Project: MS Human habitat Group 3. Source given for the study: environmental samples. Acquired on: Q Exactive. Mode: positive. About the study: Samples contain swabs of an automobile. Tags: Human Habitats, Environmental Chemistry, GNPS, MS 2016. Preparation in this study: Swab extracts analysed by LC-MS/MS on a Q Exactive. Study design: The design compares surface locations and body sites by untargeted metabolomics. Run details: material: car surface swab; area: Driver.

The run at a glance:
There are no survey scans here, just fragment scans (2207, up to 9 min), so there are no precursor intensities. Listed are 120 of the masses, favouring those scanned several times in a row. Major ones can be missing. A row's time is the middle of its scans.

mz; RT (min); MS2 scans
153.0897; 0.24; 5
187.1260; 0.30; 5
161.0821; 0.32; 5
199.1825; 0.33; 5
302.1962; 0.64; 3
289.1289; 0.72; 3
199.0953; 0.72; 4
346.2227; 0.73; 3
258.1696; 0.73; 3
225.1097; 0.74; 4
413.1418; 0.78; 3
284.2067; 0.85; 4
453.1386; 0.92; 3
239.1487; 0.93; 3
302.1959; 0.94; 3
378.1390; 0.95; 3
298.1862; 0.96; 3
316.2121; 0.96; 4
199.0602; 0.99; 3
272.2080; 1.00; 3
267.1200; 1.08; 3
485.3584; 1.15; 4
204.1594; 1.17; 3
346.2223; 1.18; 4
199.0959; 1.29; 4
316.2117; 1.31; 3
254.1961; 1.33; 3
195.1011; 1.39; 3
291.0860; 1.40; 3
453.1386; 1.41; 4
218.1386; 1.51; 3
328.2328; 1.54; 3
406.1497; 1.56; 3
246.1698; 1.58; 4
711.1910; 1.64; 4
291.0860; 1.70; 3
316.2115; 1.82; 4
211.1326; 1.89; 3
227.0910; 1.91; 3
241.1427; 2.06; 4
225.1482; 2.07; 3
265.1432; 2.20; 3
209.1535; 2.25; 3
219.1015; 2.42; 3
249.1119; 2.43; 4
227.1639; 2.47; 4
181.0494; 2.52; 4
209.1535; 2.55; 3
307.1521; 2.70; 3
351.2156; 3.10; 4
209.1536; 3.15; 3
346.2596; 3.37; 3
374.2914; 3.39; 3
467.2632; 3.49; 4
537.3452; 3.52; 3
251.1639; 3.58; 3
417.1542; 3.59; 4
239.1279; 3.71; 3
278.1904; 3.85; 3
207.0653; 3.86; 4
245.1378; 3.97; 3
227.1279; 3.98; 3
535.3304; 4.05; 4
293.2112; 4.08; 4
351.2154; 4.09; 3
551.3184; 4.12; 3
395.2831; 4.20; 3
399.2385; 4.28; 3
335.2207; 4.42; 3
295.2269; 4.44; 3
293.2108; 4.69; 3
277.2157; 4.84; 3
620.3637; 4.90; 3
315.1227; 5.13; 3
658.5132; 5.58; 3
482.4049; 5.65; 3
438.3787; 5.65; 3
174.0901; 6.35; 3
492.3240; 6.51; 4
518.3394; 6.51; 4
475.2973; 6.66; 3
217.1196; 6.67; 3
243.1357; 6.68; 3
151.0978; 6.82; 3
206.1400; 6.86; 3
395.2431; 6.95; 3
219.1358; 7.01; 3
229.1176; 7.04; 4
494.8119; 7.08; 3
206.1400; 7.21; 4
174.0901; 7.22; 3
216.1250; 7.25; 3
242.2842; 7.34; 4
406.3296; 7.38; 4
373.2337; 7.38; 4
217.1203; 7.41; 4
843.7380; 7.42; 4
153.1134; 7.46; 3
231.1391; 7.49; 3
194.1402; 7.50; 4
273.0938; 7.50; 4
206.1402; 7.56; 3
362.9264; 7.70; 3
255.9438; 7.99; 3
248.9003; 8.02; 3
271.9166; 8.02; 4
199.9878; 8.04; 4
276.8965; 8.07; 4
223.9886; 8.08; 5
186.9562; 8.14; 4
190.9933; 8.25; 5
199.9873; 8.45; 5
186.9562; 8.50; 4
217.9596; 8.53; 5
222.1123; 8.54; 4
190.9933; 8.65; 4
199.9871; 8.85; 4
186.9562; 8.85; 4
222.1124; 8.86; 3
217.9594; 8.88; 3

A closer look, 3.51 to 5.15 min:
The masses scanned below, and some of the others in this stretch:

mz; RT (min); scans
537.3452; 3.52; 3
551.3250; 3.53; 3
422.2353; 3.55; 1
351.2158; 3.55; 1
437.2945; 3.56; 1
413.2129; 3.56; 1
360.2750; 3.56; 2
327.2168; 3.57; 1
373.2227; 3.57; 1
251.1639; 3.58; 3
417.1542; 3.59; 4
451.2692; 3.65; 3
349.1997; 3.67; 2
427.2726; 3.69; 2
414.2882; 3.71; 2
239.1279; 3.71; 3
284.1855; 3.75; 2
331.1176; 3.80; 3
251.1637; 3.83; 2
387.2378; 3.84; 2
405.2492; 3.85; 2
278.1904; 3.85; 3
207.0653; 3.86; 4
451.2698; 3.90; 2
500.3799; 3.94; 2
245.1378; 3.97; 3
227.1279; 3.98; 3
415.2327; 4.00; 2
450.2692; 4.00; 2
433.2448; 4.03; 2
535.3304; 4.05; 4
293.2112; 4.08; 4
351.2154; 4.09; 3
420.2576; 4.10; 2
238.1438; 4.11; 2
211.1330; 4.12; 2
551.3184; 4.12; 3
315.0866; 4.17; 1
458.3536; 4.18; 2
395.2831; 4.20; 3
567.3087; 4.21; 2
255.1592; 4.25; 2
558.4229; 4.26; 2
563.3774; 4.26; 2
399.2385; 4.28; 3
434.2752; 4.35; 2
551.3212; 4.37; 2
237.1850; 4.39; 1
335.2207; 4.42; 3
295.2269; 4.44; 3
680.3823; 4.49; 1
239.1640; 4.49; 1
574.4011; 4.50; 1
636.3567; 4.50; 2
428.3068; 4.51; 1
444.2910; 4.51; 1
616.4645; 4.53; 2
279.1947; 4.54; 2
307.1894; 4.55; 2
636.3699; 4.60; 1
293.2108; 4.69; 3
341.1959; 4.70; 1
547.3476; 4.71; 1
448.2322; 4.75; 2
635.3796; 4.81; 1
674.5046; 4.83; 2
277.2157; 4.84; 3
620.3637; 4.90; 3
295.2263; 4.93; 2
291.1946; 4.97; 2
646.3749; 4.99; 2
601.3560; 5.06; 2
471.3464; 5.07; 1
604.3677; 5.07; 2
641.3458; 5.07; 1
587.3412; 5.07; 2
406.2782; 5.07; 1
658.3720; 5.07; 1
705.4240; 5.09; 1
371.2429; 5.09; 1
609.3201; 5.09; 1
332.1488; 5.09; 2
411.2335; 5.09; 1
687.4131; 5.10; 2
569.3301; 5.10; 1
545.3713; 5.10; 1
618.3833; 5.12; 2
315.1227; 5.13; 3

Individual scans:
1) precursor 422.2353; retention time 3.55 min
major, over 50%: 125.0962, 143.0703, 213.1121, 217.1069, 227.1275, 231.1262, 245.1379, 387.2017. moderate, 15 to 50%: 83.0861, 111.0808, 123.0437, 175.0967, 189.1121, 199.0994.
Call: Fragments with one fitting formula: 143.0703 C7H11O3+, 111.0808 C7H11O+, 83.0861 C6H11+. No confident formula. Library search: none.

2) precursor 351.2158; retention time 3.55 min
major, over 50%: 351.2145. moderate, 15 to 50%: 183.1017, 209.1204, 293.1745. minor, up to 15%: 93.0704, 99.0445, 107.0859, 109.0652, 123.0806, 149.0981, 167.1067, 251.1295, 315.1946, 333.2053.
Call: Mass differences fit H2O to 333.2053, 2 H2O to 315.1946. Fragments with one fitting formula: 109.0652 C7H9O+, 107.0859 C8H11+, 99.0445 C5H7O2+, 93.0704 C7H9+. No confident formula. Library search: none.

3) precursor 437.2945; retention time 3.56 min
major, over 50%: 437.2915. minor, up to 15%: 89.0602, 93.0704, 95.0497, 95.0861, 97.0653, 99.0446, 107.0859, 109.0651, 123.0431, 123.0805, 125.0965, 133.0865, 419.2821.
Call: Fragments with one fitting formula: 133.0865 C6H13O3+, 109.0651 C7H9O+, 107.0859 C8H11+, 99.0446 C5H7O2+, 97.0653 C6H9O+, 95.0861 C7H11+, 95.0497 C6H7O+, 93.0704 C7H9+, 89.0602 C4H9O2+. Possible markers: 133.0865 (polyethylene glycol unit), 89.0602 (polyethylene glycol unit). No confident formula. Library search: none.

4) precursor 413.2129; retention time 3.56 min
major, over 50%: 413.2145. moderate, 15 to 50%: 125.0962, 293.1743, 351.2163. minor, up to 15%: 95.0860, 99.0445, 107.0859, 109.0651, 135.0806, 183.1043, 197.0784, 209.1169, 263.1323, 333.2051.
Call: Fragments with one fitting formula: 109.0651 C7H9O+, 107.0859 C8H11+, 99.0445 C5H7O2+, 95.0860 C7H11+. No confident formula. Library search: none.

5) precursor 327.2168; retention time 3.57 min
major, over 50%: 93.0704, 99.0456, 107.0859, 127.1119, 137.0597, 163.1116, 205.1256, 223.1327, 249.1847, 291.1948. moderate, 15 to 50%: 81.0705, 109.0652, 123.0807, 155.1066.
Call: Likely formula C18H30O5 ([M+H]+, ion C18H31O5+).
Peaks: 249.1847 C16H25O2+ (loss of C2H6O3) | 223.1327 C13H19O3+ | 163.1116 C11H15O+ | 155.1066 C9H15O2+ | 137.0597 C8H9O2+ | 127.1119 C8H15O+ | 109.0652 C7H9O+ | 107.0859 C8H11+ | 93.0704 C7H9+ | 81.0705 C6H9+

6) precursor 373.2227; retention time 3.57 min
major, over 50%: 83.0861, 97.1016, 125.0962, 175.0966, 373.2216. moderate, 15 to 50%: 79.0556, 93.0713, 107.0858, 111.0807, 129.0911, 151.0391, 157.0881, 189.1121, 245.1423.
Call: Tentative composition C19H33O7+. Another ion of the same compound would help confirm this.
Peaks: 373.2216 C19H33O7+ (precursor) | 189.1121 C9H17O4+ | 175.0966 C8H15O4+ | 151.0391 C8H7O3+ | 129.0911 C7H13O2+ | 111.0807 C7H11O+ | 107.0858 C8H11+ | 97.1016 C7H13+ | 83.0861 C6H11+

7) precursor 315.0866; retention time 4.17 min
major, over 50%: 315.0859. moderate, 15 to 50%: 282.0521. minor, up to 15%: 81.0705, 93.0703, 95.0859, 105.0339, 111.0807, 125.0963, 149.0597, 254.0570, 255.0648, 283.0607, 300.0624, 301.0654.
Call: Likely formula C17H14O6 ([M+H]+, ion C17H15O6+).
Peaks: 315.0859 C17H15O6+ (precursor) | 300.0624 C16H12O6+• | 283.0607 C16H11O5+ (loss of CH4O) | 282.0521 C16H10O5+• | 255.0648 C15H11O4+ (loss of C2H4O2) | 254.0570 C15H10O4+• | 149.0597 C9H9O2+ | 105.0339 C7H5O+ | 93.0703 C7H9+ | 81.0705 C6H9+

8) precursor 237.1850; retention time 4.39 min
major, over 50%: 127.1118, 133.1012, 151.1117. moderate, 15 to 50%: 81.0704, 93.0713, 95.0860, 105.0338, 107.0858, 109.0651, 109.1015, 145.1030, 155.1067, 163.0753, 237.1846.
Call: Composition C15H25O2+; not identified further.
Peaks: 237.1846 C15H25O2+ (precursor) | 155.1067 C9H15O2+ (loss of C6H10) | 151.1117 C10H15O+ (loss of C5H10O) | 133.1012 C10H13+ | 127.1118 C8H15O+ | 109.1015 C8H13+ | 109.0651 C7H9O+ | 107.0858 C8H11+ | 105.0338 C7H5O+ | 95.0860 C7H11+ | 81.0704 C6H9+

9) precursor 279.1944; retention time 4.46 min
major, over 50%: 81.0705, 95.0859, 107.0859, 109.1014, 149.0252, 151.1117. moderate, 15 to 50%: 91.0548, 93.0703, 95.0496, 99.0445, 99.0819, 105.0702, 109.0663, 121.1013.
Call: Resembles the [M+H-H2O]+ spectrum of FA 18:3;O2 (m/z 293.2111); the precursor differs by -CH2. Ion formula C17H27O3+. The scaffold is a hypothesis.
Peaks: 151.1117 C10H15O+ | 109.1014 C8H13+ | 107.0859 C8H11+ | 105.0702 C8H9+ | 95.0859 C7H11+ | 95.0496 C6H7O+ | 93.0703 C7H9+ | 91.0548 C7H7+ | 81.0705 C6H9+

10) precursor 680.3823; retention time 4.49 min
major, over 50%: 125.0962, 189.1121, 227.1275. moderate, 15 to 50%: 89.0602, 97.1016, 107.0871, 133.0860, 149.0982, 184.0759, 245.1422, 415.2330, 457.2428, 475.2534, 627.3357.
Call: Composition C32H58NO14+; not identified further.
Peaks: 475.2534 C23H39O10+ | 457.2428 C23H37O9+ | 415.2330 C21H35O8+ | 245.1422 C15H19NO2+• | 227.1275 C12H19O4+ | 189.1121 C9H17O4+ | 184.0759 C12H10NO+ | 133.0860 C6H13O3+ | 97.1016 C7H13+ | 89.0602 C4H9O2+

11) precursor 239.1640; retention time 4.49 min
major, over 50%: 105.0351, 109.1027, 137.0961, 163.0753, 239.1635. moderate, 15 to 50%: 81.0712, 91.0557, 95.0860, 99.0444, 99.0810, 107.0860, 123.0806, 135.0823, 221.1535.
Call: Composition C14H23O3+; not identified further.

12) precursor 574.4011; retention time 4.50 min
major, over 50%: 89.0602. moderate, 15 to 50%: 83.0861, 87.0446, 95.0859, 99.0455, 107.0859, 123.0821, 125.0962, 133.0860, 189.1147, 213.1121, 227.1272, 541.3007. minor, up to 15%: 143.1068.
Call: Fragments with one fitting formula: 143.1068 C8H15O2+, 133.0860 C6H13O3+, 107.0859 C8H11+, 95.0859 C7H11+, 89.0602 C4H9O2+, 87.0446 C4H7O2+, 83.0861 C6H11+. Possible markers: 133.0860 (polyethylene glycol unit), 89.0602 (polyethylene glycol unit). No confident formula. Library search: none.

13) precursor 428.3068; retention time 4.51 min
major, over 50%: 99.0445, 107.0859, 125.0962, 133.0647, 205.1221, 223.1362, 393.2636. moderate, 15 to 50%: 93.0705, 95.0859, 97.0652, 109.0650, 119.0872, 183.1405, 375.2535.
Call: Fragments with one fitting formula: 109.0650 C7H9O+, 107.0859 C8H11+, 99.0445 C5H7O2+, 97.0652 C6H9O+, 95.0859 C7H11+, 93.0705 C7H9+. No confident formula. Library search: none.

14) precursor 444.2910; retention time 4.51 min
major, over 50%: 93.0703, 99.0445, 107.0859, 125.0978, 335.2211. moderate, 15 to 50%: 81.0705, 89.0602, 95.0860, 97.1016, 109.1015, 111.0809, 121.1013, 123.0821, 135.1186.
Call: Fragments with one fitting formula: 111.0809 C7H11O+, 109.1015 C8H13+, 107.0859 C8H11+, 99.0445 C5H7O2+, 97.1016 C7H13+, 95.0860 C7H11+, 93.0703 C7H9+, 89.0602 C4H9O2+, 81.0705 C6H9+. Possible markers: 89.0602 (polyethylene glycol unit). No confident formula. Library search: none.

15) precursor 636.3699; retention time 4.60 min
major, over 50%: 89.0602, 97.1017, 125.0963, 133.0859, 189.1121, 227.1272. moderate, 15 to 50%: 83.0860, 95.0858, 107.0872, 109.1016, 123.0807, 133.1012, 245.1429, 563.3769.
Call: Fragments with one fitting formula: 133.1012 C10H13+, 133.0859 C6H13O3+, 109.1016 C8H13+, 97.1017 C7H13+, 95.0858 C7H11+, 89.0602 C4H9O2+, 83.0860 C6H11+. Possible markers: 133.0859 (polyethylene glycol unit), 89.0602 (polyethylene glycol unit). No confident formula. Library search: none.

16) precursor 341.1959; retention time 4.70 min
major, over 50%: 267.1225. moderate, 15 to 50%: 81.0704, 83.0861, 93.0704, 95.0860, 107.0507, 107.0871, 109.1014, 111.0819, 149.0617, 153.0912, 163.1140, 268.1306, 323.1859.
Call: Tentative composition C18H29O6+.
Peaks: 323.1859 C18H27O5+ (loss of H2O) | 268.1306 C14H20O5+• | 267.1225 C14H19O5+ (loss of C4H10O) | 153.0912 C9H13O2+ | 109.1014 C8H13+ | 95.0860 C7H11+ | 93.0704 C7H9+ | 83.0861 C6H11+ | 81.0704 C6H9+

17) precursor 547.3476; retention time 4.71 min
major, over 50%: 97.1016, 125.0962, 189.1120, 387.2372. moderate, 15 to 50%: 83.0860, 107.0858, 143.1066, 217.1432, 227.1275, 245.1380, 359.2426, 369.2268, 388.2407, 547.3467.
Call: Likely formula C28H50O10 ([M+H]+, ion C28H51O10+).
Peaks: 547.3467 C28H51O10+ (precursor) | 387.2372 C20H35O7+ | 369.2268 C20H33O6+ | 359.2426 C19H35O6+ | 245.1380 C12H21O5+ | 227.1275 C12H19O4+ | 217.1432 C11H21O4+ | 189.1120 C9H17O4+ | 143.1066 C8H15O2+ | 107.0858 C8H11+ | 97.1016 C7H13+ | 83.0860 C6H11+

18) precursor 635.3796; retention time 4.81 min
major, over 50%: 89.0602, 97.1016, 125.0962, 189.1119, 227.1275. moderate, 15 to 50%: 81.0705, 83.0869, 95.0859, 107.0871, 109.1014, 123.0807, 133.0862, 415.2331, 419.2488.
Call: Fragments with one fitting formula: 133.0862 C6H13O3+, 109.1014 C8H13+, 97.1016 C7H13+, 95.0859 C7H11+, 89.0602 C4H9O2+, 81.0705 C6H9+. Possible markers: 133.0862 (polyethylene glycol unit), 89.0602 (polyethylene glycol unit). No confident formula. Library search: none.

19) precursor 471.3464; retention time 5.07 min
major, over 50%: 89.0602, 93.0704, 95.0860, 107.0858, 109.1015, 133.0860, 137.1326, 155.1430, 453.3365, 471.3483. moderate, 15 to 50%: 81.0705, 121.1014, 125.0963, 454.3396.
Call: Likely formula C30H46O4 ([M+H]+, ion C30H47O4+).
Peaks: 471.3483 C30H47O4+ (precursor) | 453.3365 C30H45O3+ (loss of H2O) | 155.1430 C10H19O+ | 137.1326 C10H17+ | 109.1015 C8H13+ | 107.0858 C8H11+ | 95.0860 C7H11+ | 93.0704 C7H9+ | 81.0705 C6H9+

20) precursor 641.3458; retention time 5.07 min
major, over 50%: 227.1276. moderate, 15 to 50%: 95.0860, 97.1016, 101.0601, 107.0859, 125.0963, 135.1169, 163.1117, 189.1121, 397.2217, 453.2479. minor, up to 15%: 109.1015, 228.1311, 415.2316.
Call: Fragments with one fitting formula: 135.1169 C10H15+, 109.1015 C8H13+, 107.0859 C8H11+, 101.0601 C5H9O2+, 97.1016 C7H13+, 95.0860 C7H11+. No confident formula. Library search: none.

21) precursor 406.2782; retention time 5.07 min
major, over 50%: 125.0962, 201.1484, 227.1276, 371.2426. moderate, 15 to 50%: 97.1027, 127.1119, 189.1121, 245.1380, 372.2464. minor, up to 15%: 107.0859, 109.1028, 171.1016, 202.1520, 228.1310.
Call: Tentative composition C20H40NO7+.
Peaks: 371.2426 C20H35O6+ (loss of H2O + NH3) | 245.1380 C12H21O5+ | 201.1484 C11H21O3+ | 189.1121 C9H17O4+ | 171.1016 C9H15O3+ | 127.1119 C8H15O+ | 107.0859 C8H11+

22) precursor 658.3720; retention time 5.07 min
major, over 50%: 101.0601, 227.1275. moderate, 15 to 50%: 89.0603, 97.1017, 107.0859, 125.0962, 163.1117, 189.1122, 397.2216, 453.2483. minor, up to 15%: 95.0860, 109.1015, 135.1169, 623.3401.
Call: Fragments with one fitting formula: 135.1169 C10H15+, 109.1015 C8H13+, 107.0859 C8H11+, 101.0601 C5H9O2+, 97.1017 C7H13+, 95.0860 C7H11+, 89.0603 C4H9O2+. Possible markers: 89.0603 (polyethylene glycol unit). No confident formula. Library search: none.

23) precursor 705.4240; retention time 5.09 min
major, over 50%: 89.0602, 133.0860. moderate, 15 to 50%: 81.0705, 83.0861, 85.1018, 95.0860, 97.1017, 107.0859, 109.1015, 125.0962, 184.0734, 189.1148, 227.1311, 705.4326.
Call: Fragments with one fitting formula: 133.0860 C6H13O3+, 109.1015 C8H13+, 107.0859 C8H11+, 97.1017 C7H13+, 95.0860 C7H11+, 89.0602 C4H9O2+, 85.1018 C6H13+, 83.0861 C6H11+, 81.0705 C6H9+. Possible markers: 133.0860 (polyethylene glycol unit), 89.0602 (polyethylene glycol unit). No confident formula. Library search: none.

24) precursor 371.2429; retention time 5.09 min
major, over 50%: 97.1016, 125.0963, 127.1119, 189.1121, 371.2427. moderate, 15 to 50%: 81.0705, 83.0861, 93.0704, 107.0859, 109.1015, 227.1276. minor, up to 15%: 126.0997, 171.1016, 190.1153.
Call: Likely formula C20H34O6 ([M+H]+, ion C20H35O6+).
Peaks: 371.2427 C20H35O6+ (precursor) | 227.1276 C12H19O4+ | 189.1121 C9H17O4+ | 171.1016 C9H15O3+ | 127.1119 C8H15O+ | 109.1015 C8H13+ | 107.0859 C8H11+ | 97.1016 C7H13+ | 93.0704 C7H9+ | 83.0861 C6H11+ | 81.0705 C6H9+

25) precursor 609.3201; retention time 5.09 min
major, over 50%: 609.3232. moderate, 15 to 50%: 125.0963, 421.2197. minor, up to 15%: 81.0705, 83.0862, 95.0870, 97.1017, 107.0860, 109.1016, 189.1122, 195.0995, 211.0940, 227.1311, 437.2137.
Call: Fragments with one fitting formula: 109.1016 C8H13+, 107.0860 C8H11+, 97.1017 C7H13+, 83.0862 C6H11+, 81.0705 C6H9+. No confident formula. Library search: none.

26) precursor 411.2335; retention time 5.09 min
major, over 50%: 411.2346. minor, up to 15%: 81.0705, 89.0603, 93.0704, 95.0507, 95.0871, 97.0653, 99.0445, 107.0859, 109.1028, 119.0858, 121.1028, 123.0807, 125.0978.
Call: Tentative composition C20H36NaO7+. Another ion of the same compound would help confirm this.

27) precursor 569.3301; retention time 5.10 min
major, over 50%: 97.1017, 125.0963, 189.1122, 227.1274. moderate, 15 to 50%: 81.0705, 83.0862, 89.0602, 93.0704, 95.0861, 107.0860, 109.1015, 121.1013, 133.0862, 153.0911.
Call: Tentative composition C28H50NaO10+. The call may need more than this one scan.
Peaks: 227.1274 C12H19O4+ | 189.1122 C9H17O4+ | 153.0911 C9H13O2+ | 133.0862 C6H13O3+ | 109.1015 C8H13+ | 107.0860 C8H11+ | 97.1017 C7H13+ | 95.0861 C7H11+ | 93.0704 C7H9+ | 89.0602 C4H9O2+ | 83.0862 C6H11+ | 81.0705 C6H9+

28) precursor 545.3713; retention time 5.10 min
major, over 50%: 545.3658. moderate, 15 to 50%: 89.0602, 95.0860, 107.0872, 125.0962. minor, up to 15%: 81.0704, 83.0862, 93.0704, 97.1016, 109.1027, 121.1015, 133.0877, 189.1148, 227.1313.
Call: Fragments with one fitting formula: 97.1016 C7H13+, 95.0860 C7H11+, 93.0704 C7H9+, 89.0602 C4H9O2+, 83.0862 C6H11+, 81.0704 C6H9+. Possible markers: 89.0602 (polyethylene glycol unit). No confident formula. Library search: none.

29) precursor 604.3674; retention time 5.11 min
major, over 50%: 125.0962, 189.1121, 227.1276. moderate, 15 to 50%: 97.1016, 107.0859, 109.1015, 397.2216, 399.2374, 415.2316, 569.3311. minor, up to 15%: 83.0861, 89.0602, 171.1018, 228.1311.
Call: Tentative composition C30H54NO11+.
Peaks: 569.3311 C30H49O10+ (loss of H2O + NH3) | 399.2374 C21H35O7+ | 397.2216 C21H33O7+ | 227.1276 C12H19O4+ | 189.1121 C9H17O4+ | 171.1018 C9H15O3+ | 109.1015 C8H13+ | 107.0859 C8H11+ | 97.1016 C7H13+ | 89.0602 C4H9O2+ | 83.0861 C6H11+

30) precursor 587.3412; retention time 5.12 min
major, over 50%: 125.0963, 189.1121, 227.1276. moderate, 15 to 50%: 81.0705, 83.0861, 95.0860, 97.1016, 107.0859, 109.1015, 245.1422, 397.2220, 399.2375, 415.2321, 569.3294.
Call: Tentative composition C30H51O11+.
Peaks: 415.2321 C21H35O8+ | 399.2375 C21H35O7+ | 397.2220 C21H33O7+ | 227.1276 C12H19O4+ | 189.1121 C9H17O4+ | 109.1015 C8H13+ | 107.0859 C8H11+ | 97.1016 C7H13+ | 95.0860 C7H11+ | 83.0861 C6H11+ | 81.0705 C6H9+

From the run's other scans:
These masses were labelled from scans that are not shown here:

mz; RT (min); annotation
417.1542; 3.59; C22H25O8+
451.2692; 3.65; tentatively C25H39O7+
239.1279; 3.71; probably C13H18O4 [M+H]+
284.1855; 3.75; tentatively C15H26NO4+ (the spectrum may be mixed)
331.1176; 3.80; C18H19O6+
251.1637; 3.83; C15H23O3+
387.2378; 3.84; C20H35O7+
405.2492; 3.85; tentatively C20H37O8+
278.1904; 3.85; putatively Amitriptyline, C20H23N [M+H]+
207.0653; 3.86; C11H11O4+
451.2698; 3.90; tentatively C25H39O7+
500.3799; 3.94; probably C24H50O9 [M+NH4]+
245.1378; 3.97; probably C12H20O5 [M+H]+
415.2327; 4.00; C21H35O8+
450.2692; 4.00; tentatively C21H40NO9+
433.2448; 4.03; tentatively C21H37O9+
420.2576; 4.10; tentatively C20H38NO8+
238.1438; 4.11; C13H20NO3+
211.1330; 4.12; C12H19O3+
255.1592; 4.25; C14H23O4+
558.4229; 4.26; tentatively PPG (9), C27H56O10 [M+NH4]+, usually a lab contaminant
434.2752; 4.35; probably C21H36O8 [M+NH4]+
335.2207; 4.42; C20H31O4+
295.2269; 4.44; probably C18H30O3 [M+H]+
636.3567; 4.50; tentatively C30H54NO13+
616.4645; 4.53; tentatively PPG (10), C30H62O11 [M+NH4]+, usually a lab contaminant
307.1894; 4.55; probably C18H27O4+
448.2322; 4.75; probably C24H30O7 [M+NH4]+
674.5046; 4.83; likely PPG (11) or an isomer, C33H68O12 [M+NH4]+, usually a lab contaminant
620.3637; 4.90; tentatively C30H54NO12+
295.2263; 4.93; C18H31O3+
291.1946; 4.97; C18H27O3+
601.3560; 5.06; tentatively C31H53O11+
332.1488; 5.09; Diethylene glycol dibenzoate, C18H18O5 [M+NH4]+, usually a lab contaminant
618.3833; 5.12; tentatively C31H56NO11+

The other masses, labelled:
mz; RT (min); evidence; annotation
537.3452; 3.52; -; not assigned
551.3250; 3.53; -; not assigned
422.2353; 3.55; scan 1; not assigned
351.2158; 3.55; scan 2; not assigned
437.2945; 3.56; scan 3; not assigned
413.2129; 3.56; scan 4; not assigned
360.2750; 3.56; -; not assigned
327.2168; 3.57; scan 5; probably C18H30O5 [M+H]+
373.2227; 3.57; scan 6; tentatively C19H33O7+
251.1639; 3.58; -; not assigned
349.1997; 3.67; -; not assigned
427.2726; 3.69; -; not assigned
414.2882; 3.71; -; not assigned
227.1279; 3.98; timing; probably [M+H-H2O]+ of the molecule that gives 245.1378 (C12H20O5)
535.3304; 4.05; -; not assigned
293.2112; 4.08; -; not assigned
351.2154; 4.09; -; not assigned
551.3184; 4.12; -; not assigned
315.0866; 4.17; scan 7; probably C17H14O6 [M+H]+
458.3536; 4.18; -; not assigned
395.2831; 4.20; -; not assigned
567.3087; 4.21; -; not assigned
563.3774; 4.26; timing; probably [M+Na]+ of the molecule that gives 558.4229 (tentatively PPG (9)), usually a lab contaminant
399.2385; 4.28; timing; probably [M+H-H2O]+ of the molecule that gives 434.2752 (C21H36O8)
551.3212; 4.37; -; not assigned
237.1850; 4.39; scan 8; C15H25O2+
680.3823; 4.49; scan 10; C32H58NO14+
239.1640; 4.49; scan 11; probably C14H23O3+
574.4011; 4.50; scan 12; not assigned
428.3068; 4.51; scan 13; not assigned
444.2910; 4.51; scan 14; not assigned
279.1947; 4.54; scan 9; C17H27O3+
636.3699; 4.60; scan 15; not assigned
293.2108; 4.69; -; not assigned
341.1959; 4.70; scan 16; tentatively C18H29O6+
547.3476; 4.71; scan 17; probably C28H50O10 [M+H]+
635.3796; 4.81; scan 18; not assigned
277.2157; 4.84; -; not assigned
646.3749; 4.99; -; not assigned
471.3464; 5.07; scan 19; probably C30H46O4 [M+H]+
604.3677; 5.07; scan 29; tentatively C30H54NO11+
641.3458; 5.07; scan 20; not assigned
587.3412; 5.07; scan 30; tentatively C30H51O11+
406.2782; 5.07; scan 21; tentatively C20H40NO7+
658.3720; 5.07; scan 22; not assigned
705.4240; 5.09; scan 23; not assigned
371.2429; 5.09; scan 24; probably C20H34O6 [M+H]+
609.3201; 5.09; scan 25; not assigned
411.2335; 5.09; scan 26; tentatively C20H36NaO7+
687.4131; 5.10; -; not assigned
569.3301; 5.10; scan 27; tentatively C28H50NaO10+
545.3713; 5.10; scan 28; not assigned
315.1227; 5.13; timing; probably [M+H]+ of the molecule that gives 332.1488 (Diethylene glycol dibenzoate), usually a lab contaminant

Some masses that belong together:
- At 3.97 min, 2 masses probably come from one molecule, C12H20O5: 245.1378 [M+H]+ and 227.1279 [M+H-H2O]+.
- At 4.26 min, 2 masses probably come from one molecule, tentatively PPG (9) (C27H56O10), usually a lab contaminant: 558.4229 [M+NH4]+ and 563.3774 [M+Na]+.
- At 4.35 min, 2 masses probably come from one molecule, C21H36O8: 434.2752 [M+NH4]+ and 399.2385 [M+H-H2O]+.
- At 5.09 min, 2 masses probably come from one molecule, Diethylene glycol dibenzoate (C18H18O5), usually a lab contaminant: 332.1488 [M+NH4]+ and 315.1227 [M+H]+.